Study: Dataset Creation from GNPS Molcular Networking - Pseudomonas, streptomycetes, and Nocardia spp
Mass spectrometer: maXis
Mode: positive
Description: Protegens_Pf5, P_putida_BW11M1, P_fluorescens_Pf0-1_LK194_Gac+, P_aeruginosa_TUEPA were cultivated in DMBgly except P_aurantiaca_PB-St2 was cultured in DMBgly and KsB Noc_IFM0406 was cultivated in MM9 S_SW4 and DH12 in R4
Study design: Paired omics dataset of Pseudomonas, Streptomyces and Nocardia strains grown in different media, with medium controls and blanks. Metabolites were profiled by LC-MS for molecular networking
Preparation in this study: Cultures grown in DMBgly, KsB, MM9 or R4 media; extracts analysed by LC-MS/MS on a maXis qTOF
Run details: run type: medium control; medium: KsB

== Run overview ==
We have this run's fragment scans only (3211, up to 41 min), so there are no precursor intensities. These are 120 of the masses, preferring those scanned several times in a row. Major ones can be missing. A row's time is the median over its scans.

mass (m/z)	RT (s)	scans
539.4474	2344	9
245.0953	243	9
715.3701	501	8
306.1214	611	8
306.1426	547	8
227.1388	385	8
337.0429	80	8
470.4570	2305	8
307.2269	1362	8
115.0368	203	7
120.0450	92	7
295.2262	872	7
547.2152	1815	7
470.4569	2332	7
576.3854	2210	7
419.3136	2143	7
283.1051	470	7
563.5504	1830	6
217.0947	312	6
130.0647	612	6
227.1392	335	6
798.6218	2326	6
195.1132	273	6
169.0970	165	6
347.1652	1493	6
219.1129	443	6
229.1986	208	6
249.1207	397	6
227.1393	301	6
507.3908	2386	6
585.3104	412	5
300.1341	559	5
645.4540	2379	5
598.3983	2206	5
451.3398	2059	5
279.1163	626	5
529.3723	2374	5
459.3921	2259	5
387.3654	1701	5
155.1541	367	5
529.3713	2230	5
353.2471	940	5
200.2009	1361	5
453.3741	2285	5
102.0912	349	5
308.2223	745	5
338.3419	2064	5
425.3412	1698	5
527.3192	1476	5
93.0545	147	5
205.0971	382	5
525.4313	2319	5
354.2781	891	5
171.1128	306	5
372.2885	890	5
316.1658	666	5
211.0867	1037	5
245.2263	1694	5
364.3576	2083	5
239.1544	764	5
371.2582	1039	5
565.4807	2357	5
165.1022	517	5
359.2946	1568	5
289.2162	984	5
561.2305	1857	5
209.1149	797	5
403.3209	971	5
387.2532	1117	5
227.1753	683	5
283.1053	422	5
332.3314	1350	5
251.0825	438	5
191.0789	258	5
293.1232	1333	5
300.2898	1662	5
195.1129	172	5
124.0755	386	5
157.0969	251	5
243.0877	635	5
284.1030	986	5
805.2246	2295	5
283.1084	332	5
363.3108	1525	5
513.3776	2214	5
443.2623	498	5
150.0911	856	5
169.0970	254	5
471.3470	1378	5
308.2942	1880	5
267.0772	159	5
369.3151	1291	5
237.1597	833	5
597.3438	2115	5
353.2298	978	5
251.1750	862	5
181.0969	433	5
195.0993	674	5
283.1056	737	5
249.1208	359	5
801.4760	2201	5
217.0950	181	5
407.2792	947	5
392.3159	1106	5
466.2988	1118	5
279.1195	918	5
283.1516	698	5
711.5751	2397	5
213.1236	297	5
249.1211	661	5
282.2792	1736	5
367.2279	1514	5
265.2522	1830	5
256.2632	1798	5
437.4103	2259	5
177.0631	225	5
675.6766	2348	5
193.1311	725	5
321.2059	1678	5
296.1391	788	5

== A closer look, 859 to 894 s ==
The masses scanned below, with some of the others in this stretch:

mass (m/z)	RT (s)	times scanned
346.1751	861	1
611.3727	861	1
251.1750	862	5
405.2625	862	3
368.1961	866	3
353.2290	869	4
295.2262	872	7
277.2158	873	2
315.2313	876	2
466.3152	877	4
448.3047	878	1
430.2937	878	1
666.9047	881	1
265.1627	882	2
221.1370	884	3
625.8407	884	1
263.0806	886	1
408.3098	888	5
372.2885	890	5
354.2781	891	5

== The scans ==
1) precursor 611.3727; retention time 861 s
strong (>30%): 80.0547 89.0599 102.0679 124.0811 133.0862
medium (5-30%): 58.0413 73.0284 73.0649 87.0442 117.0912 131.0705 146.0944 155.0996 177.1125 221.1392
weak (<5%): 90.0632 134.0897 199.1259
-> Fragments with one fitting formula: 133.0862 C6H13O3+, 131.0705 C6H11O3+, 117.0912 C6H13O2+, 89.0599 C4H9O2+, 87.0442 C4H7O2+, 73.0649 C4H9O+, 73.0284 C3H5O2+. Often a marker: 133.0862 (polyethylene glycol unit), 89.0599 (polyethylene glycol unit); isomers are possible.

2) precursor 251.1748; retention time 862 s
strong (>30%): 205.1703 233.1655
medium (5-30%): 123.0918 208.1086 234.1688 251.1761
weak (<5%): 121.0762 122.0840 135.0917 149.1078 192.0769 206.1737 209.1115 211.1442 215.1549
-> Ion C14H23N2O2+, likely [M+H]+ of C14H22N2O2; structure open.
Fragment ions: 123.0918: C7H11N2+ | 205.1703: C13H21N2+ (loss of CH2O2) | 233.1655: C14H21N2O+ (loss of H2O) | 251.1761: precursor

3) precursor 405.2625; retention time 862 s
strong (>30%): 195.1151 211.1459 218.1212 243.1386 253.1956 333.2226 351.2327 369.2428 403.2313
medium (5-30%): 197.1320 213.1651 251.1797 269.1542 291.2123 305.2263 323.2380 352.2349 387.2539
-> The ion is C24H37O5+.
Candidates for C24H36O5 [M+H]+, with the chance of each: 7beta-hydroxy-3,12-dioxo-5beta-cholan-24-oate, CC(CCC(=O)O)C1CCC2C3C(O)CC4CC(=O)CCC4(C)C3CC(=O)C12C (15%) | CC(CCC(=O)O)C1CC(=O)C2=C3CCC4CC(O)CCC4(C)C3CC(O)C21C (9%) | 3alpha,12alpha-Dihydroxy-6-oxo-5beta-chol-7-en-24-oic Acid, CC(CCC(=O)O)C1CCC2C3=CC(=O)C4CC(O)CCC4(C)C3CC(O)C21C (7%) | something else (69%)
Fragment ions: 197.1320: C15H17+ | 213.1651: C16H21+ | 243.1386: C16H19O2+ | 253.1956: C19H25+ | 291.2123: C22H27+ | 305.2263: C23H29+ | 323.2380: C23H31O+ | 333.2226: C24H29O+ | 351.2327: C24H31O2+ (loss of 3 H2O) | 369.2428: C24H33O3+ (loss of 2 H2O) | 387.2539: C24H35O4+ (loss of H2O)

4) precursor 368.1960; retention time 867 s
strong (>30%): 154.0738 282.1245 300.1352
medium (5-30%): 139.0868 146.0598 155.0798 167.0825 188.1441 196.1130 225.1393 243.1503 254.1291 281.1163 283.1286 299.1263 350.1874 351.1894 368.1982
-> The ion is C21H26N3O3+.
Fragment ions: 139.0868: C7H11N2O+ | 146.0598: C9H8NO+ | 154.0738: C7H10N2O2+• | 167.0825: C8H11N2O2+ | 188.1441: C13H18N+ | 196.1130: C14H14N+ | 225.1393: C15H17N2+ | 243.1503: C15H19N2O+ | 254.1291: C15H16N3O+ | 281.1163: C16H15N3O2+• | 282.1245: C16H16N3O2+ (loss of C5H10O) | 299.1263: C16H17N3O3+• | 300.1352: C16H18N3O3+ (loss of C5H8) | 350.1874: C21H24N3O2+ (loss of H2O) | 368.1982: precursor

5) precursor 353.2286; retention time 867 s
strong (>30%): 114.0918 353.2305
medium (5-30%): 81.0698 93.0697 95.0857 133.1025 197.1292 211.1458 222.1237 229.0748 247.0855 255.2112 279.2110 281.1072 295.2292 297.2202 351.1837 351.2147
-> Fragments with one fitting formula: 114.0918 C6H12NO+, 95.0857 C7H11+, 93.0697 C7H9+, 81.0698 C6H9+. Candidate ion formulas, none certain: C15H33N2O7+, score 0.19.

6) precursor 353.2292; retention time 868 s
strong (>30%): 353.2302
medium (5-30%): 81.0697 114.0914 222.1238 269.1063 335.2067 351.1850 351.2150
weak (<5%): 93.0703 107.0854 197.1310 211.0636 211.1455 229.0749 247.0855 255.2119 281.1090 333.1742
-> Fragments with one fitting formula: 114.0914 C6H12NO+, 107.0854 C8H11+, 93.0703 C7H9+, 81.0697 C6H9+.

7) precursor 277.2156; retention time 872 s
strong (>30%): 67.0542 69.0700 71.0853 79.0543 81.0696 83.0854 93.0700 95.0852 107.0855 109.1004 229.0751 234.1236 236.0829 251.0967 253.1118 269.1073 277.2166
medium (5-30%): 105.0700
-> The ion is C18H29O2+.
Fragment ions: 67.0542: C5H7+ | 69.0700: C5H9+ | 71.0853: C5H11+ | 79.0543: C6H7+ | 81.0696: C6H9+ | 83.0854: C6H11+ | 93.0700: C7H9+ | 95.0852: C7H11+ | 105.0700: C8H9+ | 107.0855: C8H11+ | 109.1004: C8H13+ | 277.2166: precursor

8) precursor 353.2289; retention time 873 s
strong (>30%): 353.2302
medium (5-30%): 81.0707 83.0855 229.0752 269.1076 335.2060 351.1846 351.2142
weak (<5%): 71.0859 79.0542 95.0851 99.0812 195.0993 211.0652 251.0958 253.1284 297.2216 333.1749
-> Fragments with one fitting formula: 99.0812 C6H11O+, 95.0851 C7H11+, 83.0855 C6H11+, 81.0707 C6H9+, 79.0542 C6H7+, 71.0859 C5H11+.

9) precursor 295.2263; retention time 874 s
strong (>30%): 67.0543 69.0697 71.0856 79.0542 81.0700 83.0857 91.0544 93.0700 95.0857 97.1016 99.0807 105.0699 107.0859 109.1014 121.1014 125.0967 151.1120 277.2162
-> Ion C18H31O3+, likely [M+H]+ of C18H30O3; structure open.
Fragment ions: 67.0543: C5H7+ | 69.0697: C5H9+ | 71.0856: C5H11+ | 79.0542: C6H7+ | 81.0700: C6H9+ | 83.0857: C6H11+ | 91.0544: C7H7+ | 93.0700: C7H9+ | 95.0857: C7H11+ | 97.1016: C7H13+ | 99.0807: C6H11O+ | 105.0699: C8H9+ | 107.0859: C8H11+ | 109.1014: C8H13+ | 121.1014: C9H13+ | 125.0967: C8H13O+ | 151.1120: C10H15O+ | 277.2162: C18H29O2+ (loss of H2O)

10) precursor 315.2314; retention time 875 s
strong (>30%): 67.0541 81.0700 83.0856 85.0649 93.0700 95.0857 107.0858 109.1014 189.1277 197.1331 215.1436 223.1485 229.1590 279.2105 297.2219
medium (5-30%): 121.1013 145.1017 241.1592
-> The ion is C21H31O2+.
Fragment ions: 67.0541: C5H7+ | 81.0700: C6H9+ | 83.0856: C6H11+ | 85.0649: C5H9O+ | 93.0700: C7H9+ | 95.0857: C7H11+ | 107.0858: C8H11+ | 109.1014: C8H13+ | 121.1013: C9H13+ | 145.1017: C11H13+ | 189.1277: C13H17O+ | 197.1331: C15H17+ | 215.1436: C15H19O+ | 229.1590: C16H21O+ (loss of C5H10O) | 241.1592: C17H21O+ (loss of C4H10O) | 279.2105: C21H27+ (loss of 2 H2O) | 297.2219: C21H29O+ (loss of H2O)

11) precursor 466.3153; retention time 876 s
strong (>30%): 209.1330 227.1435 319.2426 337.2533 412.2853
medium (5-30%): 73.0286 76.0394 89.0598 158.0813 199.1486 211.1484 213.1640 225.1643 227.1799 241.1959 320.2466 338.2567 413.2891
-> Level 3: C26H43NO6 | [M+H]+ | glycocholic acid or isomer | C1C2C(C(O)CC3CC(O)CCC32C)C2CCC(C(C)CCC(=O)NCC(=O)O)C2(C)C1O.
Fragment ions: 76.0394: C2H6NO2+ | 158.0813: C7H12NO3+ | 199.1486: C15H19+ | 209.1330: C16H17+ | 211.1484: C16H19+ | 213.1640: C16H21+ | 225.1643: C17H21+ | 227.1435: C16H19O+ | 241.1959: C18H25+ | 319.2426: C24H31+ | 337.2533: C24H33O+ | 412.2853: C26H38NO3+ (loss of 3 H2O)

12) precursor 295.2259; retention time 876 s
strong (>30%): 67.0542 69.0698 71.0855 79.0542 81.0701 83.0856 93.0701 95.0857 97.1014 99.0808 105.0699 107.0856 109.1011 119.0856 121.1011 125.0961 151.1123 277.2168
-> The ion is C18H31O3+.
Fragment ions: 67.0542: C5H7+ | 69.0698: C5H9+ | 71.0855: C5H11+ | 79.0542: C6H7+ | 81.0701: C6H9+ | 83.0856: C6H11+ | 93.0701: C7H9+ | 95.0857: C7H11+ | 97.1014: C7H13+ | 99.0808: C6H11O+ | 105.0699: C8H9+ | 107.0856: C8H11+ | 109.1011: C8H13+ | 119.0856: C9H11+ | 121.1011: C9H13+ | 125.0961: C8H13O+ | 151.1123: C10H15O+ | 277.2168: C18H29O2+ (loss of H2O)

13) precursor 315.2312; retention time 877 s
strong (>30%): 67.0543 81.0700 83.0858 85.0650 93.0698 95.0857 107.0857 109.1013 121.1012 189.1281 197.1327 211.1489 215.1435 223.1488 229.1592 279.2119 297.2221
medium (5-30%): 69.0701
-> The ion is C21H31O2+.
Fragment ions: 67.0543: C5H7+ | 69.0701: C5H9+ | 81.0700: C6H9+ | 83.0858: C6H11+ | 85.0650: C5H9O+ | 93.0698: C7H9+ | 95.0857: C7H11+ | 107.0857: C8H11+ | 109.1013: C8H13+ | 121.1012: C9H13+ | 189.1281: C13H17O+ | 197.1327: C15H17+ | 211.1489: C16H19+ | 215.1435: C15H19O+ | 229.1592: C16H21O+ (loss of C5H10O) | 279.2119: C21H27+ (loss of 2 H2O) | 297.2221: C21H29O+ (loss of H2O)

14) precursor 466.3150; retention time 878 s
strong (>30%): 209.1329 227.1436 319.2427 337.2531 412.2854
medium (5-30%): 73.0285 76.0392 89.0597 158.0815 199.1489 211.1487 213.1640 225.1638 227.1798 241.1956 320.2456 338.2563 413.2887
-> C26H43NO6, [M+H]+: glycocholic acid or an isomer (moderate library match). O=C(O)CNC(=O)CCC(C)C1CCC2C3C(O)CC4CC(O)CCC4(C)C3CC(O)C12C.
Fragment ions: 76.0392: C2H6NO2+ | 158.0815: C7H12NO3+ | 199.1489: C15H19+ | 209.1329: C16H17+ | 211.1487: C16H19+ | 213.1640: C16H21+ | 225.1638: C17H21+ | 227.1436: C16H19O+ | 227.1798: C17H23+ | 241.1956: C18H25+ | 319.2427: C24H31+ | 337.2531: C24H33O+ | 412.2854: C26H38NO3+ (loss of 3 H2O)

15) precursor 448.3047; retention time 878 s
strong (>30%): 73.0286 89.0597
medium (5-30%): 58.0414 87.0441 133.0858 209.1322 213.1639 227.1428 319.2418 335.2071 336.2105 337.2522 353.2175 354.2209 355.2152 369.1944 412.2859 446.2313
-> Comes out with scan 11, and the two masses fit one molecule, C26H43NO6, as [M+H]+ there and [M+H-H2O]+ here. The ion is then C26H42NO5+.
Fragment ions: 73.0286: C3H5O2+ | 87.0441: C4H7O2+ | 209.1322: C16H17+ | 213.1639: C16H21+ | 227.1428: C16H19O+ | 319.2418: C24H31+ | 337.2522: C24H33O+ | 354.2209: C23H30O3+• | 412.2859: C26H38NO3+ (loss of 2 H2O)

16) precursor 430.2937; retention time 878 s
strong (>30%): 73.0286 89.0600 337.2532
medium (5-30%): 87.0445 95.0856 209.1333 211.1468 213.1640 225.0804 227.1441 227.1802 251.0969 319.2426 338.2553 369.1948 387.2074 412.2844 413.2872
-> Comes out with scan 11, and the two masses fit one molecule, C26H43NO6, as [M+H]+ there and [M+H-2H2O]+ here. Going by this scan only: Mass differences fit H2O to 412.2844. Candidate ion formulas, none certain: C26H40NO4+, score 0.76. Under C26H40NO4+: assigned product ions: 412.2844 C26H38NO3+, 337.2532 C24H33O+, 319.2426 C24H31+, 227.1802 C17H23+, 227.1441 C16H19O+, 213.1640 C16H21+, 209.1333 C16H17+, 95.0856 C7H11+, 87.0445 C4H7O2+, 73.0286 C3H5O2+.

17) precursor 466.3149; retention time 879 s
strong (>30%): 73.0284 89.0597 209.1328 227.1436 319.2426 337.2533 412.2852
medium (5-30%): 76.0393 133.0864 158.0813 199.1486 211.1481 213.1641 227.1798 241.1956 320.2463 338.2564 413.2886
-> Tentative: glycocholic acid (C26H43NO6, [M+H]+), CC(CCC(=O)NCC(=O)O)C1CCC2C3C(O)CC4CC(O)CCC4(C)C3CC(O)C12C, or a close isomer.
Fragment ions: 76.0393: C2H6NO2+ | 158.0813: C7H12NO3+ | 199.1486: C15H19+ | 209.1328: C16H17+ | 211.1481: C16H19+ | 213.1641: C16H21+ | 227.1436: C16H19O+ | 241.1956: C18H25+ | 319.2426: C24H31+ | 337.2533: C24H33O+ | 412.2852: C26H38NO3+ (loss of 3 H2O)

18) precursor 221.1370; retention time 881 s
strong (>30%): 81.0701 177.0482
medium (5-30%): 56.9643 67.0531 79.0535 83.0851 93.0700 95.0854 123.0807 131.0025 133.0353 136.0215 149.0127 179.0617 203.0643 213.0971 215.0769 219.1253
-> Fragments with one fitting formula: 95.0854 C7H11+, 93.0700 C7H9+, 83.0851 C6H11+, 81.0701 C6H9+.

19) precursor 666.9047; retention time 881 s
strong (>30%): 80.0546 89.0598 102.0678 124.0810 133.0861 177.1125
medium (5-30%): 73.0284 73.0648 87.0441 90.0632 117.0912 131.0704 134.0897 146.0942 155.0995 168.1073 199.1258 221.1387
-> Fragments with one fitting formula: 133.0861 C6H13O3+, 131.0704 C6H11O3+, 117.0912 C6H13O2+, 89.0598 C4H9O2+, 87.0441 C4H7O2+, 73.0648 C4H9O+, 73.0284 C3H5O2+. Often a marker: 133.0861 (polyethylene glycol unit), 89.0598 (polyethylene glycol unit); isomers are possible.

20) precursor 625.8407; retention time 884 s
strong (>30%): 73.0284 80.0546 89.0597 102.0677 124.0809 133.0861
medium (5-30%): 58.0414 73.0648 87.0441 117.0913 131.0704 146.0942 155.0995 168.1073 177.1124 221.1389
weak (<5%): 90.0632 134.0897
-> Fragments with one fitting formula: 133.0861 C6H13O3+, 131.0704 C6H11O3+, 117.0913 C6H13O2+, 89.0597 C4H9O2+, 87.0441 C4H7O2+, 73.0648 C4H9O+, 73.0284 C3H5O2+. Often a marker: 133.0861 (polyethylene glycol unit), 89.0597 (polyethylene glycol unit); isomers are possible.

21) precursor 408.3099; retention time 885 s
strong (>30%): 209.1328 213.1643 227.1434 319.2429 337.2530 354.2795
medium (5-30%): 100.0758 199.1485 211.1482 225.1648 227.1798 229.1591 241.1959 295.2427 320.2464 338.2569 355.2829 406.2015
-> Ion C24H42NO4+, likely [M+H]+ of C24H41NO4; structure open. Class: Steroids and steroid derivatives.
Candidates for C24H41NO4 [M+H]+, with the chance of each: CC(CCC(N)=O)C1CCC2C3C(O)CC4CC(O)CCC4(C)C3CC(O)C12C (45%) | CC(CCC(=O)O)C1CCC2C3C(O)CC4CC(N)CCC4(C)C3CC(O)C12C (5%) | something else (50%)
Fragment ions: 100.0758: C5H10NO+ | 199.1485: C15H19+ | 209.1328: C16H17+ | 211.1482: C16H19+ | 213.1643: C16H21+ | 295.2427: C22H31+ | 319.2429: C24H31+ | 337.2530: C24H33O+ | 354.2795: C24H36NO+ (loss of 3 H2O)

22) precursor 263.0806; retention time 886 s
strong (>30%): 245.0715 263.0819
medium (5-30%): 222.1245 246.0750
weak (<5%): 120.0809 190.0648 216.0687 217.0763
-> Ion C16H11N2O2+, likely [M+H]+ of C16H10N2O2; structure open.
Candidates for C16H10N2O2 [M+H]+, with the chance of each: 5,12-dihydroquinolino[4,3-b]quinoline-6,7-dione, O=c1[nH]c2ccccc2c2[nH]c3ccccc3c(=O)c12 (10%) | 5,8-dihydroquinolino[3,4-c]quinoline-6,7-dione, O=c1[nH]c2ccccc2c2c1c(=O)[nH]c1ccccc12 (8%) | 6H-indolo[2,3-b]quinoline-4-carboxylic acid, O=C(O)c1cccc2cc3c(nc12)[nH]c1ccccc13 (5%) | something else (77%)
Fragment ions: 217.0763: C15H9N2+ (loss of CH2O2) | 245.0715: C16H9N2O+ (loss of H2O) | 263.0819: precursor

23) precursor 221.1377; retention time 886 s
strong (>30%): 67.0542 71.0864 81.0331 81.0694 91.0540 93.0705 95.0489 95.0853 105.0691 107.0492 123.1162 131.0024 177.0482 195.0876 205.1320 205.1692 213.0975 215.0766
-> Fragments with one fitting formula: 93.0705 C7H9+, 71.0864 C5H11+, 67.0542 C5H7+.

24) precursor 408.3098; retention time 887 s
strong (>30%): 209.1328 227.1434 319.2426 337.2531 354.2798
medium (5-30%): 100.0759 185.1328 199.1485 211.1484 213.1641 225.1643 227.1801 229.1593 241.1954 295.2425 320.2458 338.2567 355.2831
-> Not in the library, but it fragments like glycocholic acid (CC(CCC(=O)NCC(=O)O)C1CCC2C3C(O)CC4CC(O)CCC4(C)C3CC(O)C12C) offset by -58.0055 = -C2H2O2. (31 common, 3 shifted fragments) So [M+H]+ of C24H41NO4. The formula is firmer than the structure.
Fragment ions: 100.0759: C5H10NO+ | 185.1328: C14H17+ | 199.1485: C15H19+ | 209.1328: C16H17+ | 211.1484: C16H19+ | 213.1641: C16H21+ | 295.2425: C22H31+ | 319.2426: C24H31+ | 337.2531: C24H33O+ | 354.2798: C24H36NO+ (loss of 3 H2O)

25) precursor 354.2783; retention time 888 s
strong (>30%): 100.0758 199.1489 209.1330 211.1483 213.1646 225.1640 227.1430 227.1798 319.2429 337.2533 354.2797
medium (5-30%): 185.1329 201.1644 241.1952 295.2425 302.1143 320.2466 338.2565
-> Tentative composition C24H36NO+.
Fragment ions: 100.0758: C5H10NO+ | 185.1329: C14H17+ | 199.1489: C15H19+ | 201.1644: C15H21+ | 209.1330: C16H17+ | 211.1483: C16H19+ | 213.1646: C16H21+ | 225.1640: C17H21+ | 227.1430: C16H19O+ | 227.1798: C17H23+ | 241.1952: C18H25+ | 295.2425: C22H31+ (loss of C2H5NO) | 319.2429: C24H31+ (loss of H2O + NH3) | 337.2533: C24H33O+ (loss of NH3) | 354.2797: precursor

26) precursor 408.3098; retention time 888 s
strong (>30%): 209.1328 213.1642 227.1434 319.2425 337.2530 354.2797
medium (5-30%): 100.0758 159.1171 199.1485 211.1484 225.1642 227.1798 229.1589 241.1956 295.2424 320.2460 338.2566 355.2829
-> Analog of glycocholic acid (CC(CCC(=O)NCC(=O)O)C1CCC2C3C(O)CC4CC(O)CCC4(C)C3CC(O)C12C); mass difference -58.0055, -C2H2O2. 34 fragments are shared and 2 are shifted. So [M+H]+ of C24H41NO4. The scaffold is a hypothesis.
Fragment ions: 100.0758: C5H10NO+ | 159.1171: C12H15+ | 199.1485: C15H19+ | 209.1328: C16H17+ | 211.1484: C16H19+ | 213.1642: C16H21+ | 295.2424: C22H31+ | 319.2425: C24H31+ | 337.2530: C24H33O+ | 354.2797: C24H36NO+ (loss of 3 H2O)

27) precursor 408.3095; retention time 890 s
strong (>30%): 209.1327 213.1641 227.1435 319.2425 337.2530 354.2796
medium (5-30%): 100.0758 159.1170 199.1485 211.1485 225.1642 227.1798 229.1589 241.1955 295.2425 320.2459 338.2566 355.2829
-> Level 3: related to the [M+H]+ ion of glycocholic acid, CC(CCC(=O)NCC(=O)O)C1CCC2C3C(O)CC4CC(O)CCC4(C)C3CC(O)C12C, with -C2H2O2 (-58.0055 Da). 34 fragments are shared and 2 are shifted. Formula C24H41NO4, [M+H]+. The link is tentative.
Fragment ions: 100.0758: C5H10NO+ | 159.1170: C12H15+ | 199.1485: C15H19+ | 209.1327: C16H17+ | 211.1485: C16H19+ | 213.1641: C16H21+ | 295.2425: C22H31+ | 319.2425: C24H31+ | 337.2530: C24H33O+ | 354.2796: C24H36NO+ (loss of 3 H2O)

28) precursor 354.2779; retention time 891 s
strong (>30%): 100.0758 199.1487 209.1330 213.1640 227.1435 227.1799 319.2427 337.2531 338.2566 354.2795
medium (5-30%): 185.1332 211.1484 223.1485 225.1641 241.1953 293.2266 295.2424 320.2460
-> [M+H-2H2O]+ of C24H39NO3; best candidate, uncertain: CC(CCC(N)=O)C1CCC2=C3CCC4CC(O)CCC4(C)C3CC(O)C21C.
Candidates for C24H39NO3 [M+H-2H2O]+, with the chance of each: CC(CCC(N)=O)C1CCC2=C3CCC4CC(O)CCC4(C)C3CC(O)C21C (64%) | CC(CCC(N)=O)C1CCC2C3C(=O)CC4CC(O)CCC4(C)C3CCC12C (4%) | something else (32%)
Fragment ions: 100.0758: C5H10NO+ | 185.1332: C14H17+ | 199.1487: C15H19+ | 209.1330: C16H17+ | 211.1484: C16H19+ | 213.1640: C16H21+ | 223.1485: C17H19+ | 225.1641: C17H21+ | 227.1435: C16H19O+ | 227.1799: C17H23+ | 241.1953: C18H25+ | 293.2266: C22H29+ (loss of C2H7NO) | 295.2424: C22H31+ (loss of C2H5NO) | 319.2427: C24H31+ (loss of H2O + NH3) | 337.2531: C24H33O+ (loss of NH3) | 354.2795: precursor

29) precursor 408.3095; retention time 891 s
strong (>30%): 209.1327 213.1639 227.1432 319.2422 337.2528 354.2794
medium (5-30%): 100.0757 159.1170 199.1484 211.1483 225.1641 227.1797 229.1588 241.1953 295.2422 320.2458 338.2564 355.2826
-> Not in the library, but it fragments like glycocholic acid (CC(CCC(=O)NCC(=O)O)C1CCC2C3C(O)CC4CC(O)CCC4(C)C3CC(O)C12C) offset by -58.0055 = -C2H2O2. (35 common, 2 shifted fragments) That gives C24H41NO4 ([M+H]+). The scaffold is a hypothesis.
Fragment ions: 100.0757: C5H10NO+ | 159.1170: C12H15+ | 199.1484: C15H19+ | 209.1327: C16H17+ | 211.1483: C16H19+ | 213.1639: C16H21+ | 295.2422: C22H31+ | 319.2422: C24H31+ | 337.2528: C24H33O+ | 354.2794: C24H36NO+ (loss of 3 H2O)

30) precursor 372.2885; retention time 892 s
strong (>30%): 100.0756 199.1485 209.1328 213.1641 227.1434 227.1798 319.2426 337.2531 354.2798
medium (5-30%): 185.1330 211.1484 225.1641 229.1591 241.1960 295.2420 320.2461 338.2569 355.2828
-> Elutes with scan 28, and together they fit one molecule, C24H39NO3, as [M+H-2H2O]+ there and [M+H-H2O]+ here. Going by this scan only: Tentatively CC(CCC(N)=O)C1CCC2C3C(O)CC4CC(O)CCC4(C)C3CC(O)C12C or a related isomer (C24H41NO4, [M+H-2H2O]+).
Candidates for C24H41NO4 [M+H-2H2O]+, with the chance of each: CC(CCC(N)=O)C1CCC2C3C(O)CC4CC(O)CCC4(C)C3CC(O)C12C (38%) | something else (62%)
Fragment ions: 100.0756: C5H10NO+ | 185.1330: C14H17+ | 199.1485: C15H19+ | 211.1484: C16H19+ | 213.1641: C16H21+ | 225.1641: C17H21+ | 227.1434: C16H19O+ | 227.1798: C17H23+ | 229.1591: C16H21O+ | 241.1960: C18H25+ | 295.2420: C22H31+ (loss of C2H7NO2) | 319.2426: C24H31+ (loss of 2 H2O + NH3) | 337.2531: C24H33O+ (loss of H2O + NH3) | 354.2798: C24H36NO+ (loss of H2O)

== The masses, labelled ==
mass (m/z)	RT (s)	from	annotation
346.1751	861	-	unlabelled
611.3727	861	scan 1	unlabelled
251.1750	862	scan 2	probably C14H22N2O2 [M+H]+
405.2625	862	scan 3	C24H37O5+
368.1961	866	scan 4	C21H26N3O3+
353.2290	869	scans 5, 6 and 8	unlabelled
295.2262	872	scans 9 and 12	probably C18H30O3 [M+H]+
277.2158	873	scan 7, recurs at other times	C18H29O2+ (perhaps background, or a peak's tail)
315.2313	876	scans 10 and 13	C21H31O2+
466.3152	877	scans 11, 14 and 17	tentatively glycocholic acid or an isomer, C26H43NO6 [M+H]+
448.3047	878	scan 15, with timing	probably [M+H-H2O]+ of the molecule that gives 466.3152 (tentatively glycocholic acid or an isomer)
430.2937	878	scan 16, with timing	probably [M+H-2H2O]+ of the molecule that gives 466.3152 (tentatively glycocholic acid or an isomer)
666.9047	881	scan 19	unlabelled
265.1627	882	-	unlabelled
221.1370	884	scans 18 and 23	unlabelled
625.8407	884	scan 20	unlabelled
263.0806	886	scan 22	probably C16H10N2O2 [M+H]+
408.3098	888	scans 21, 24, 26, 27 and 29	probably C24H41NO4 [M+H]+
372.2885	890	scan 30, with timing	tentatively CC(CCC(N)=O)C1CCC2C3C(O)CC4CC(O)CCC4(C)C3CC(O)C12C or an isomer, C24H41NO4 [M+H-2H2O]+, though it may just be [M+H-H2O]+ of the molecule that gives 354.2781 (C24H39NO3)
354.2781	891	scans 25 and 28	tentatively CC(CCC(N)=O)C1CCC2=C3CCC4CC(O)CCC4(C)C3CC(O)C21C, C24H39NO3 [M+H-2H2O]+

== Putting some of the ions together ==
- At 877 s, 3 masses probably come from one molecule, tentatively glycocholic acid or an isomer (C26H43NO6): 466.3152 [M+H]+, 448.3047 [M+H-H2O]+ and 430.2937 [M+H-2H2O]+.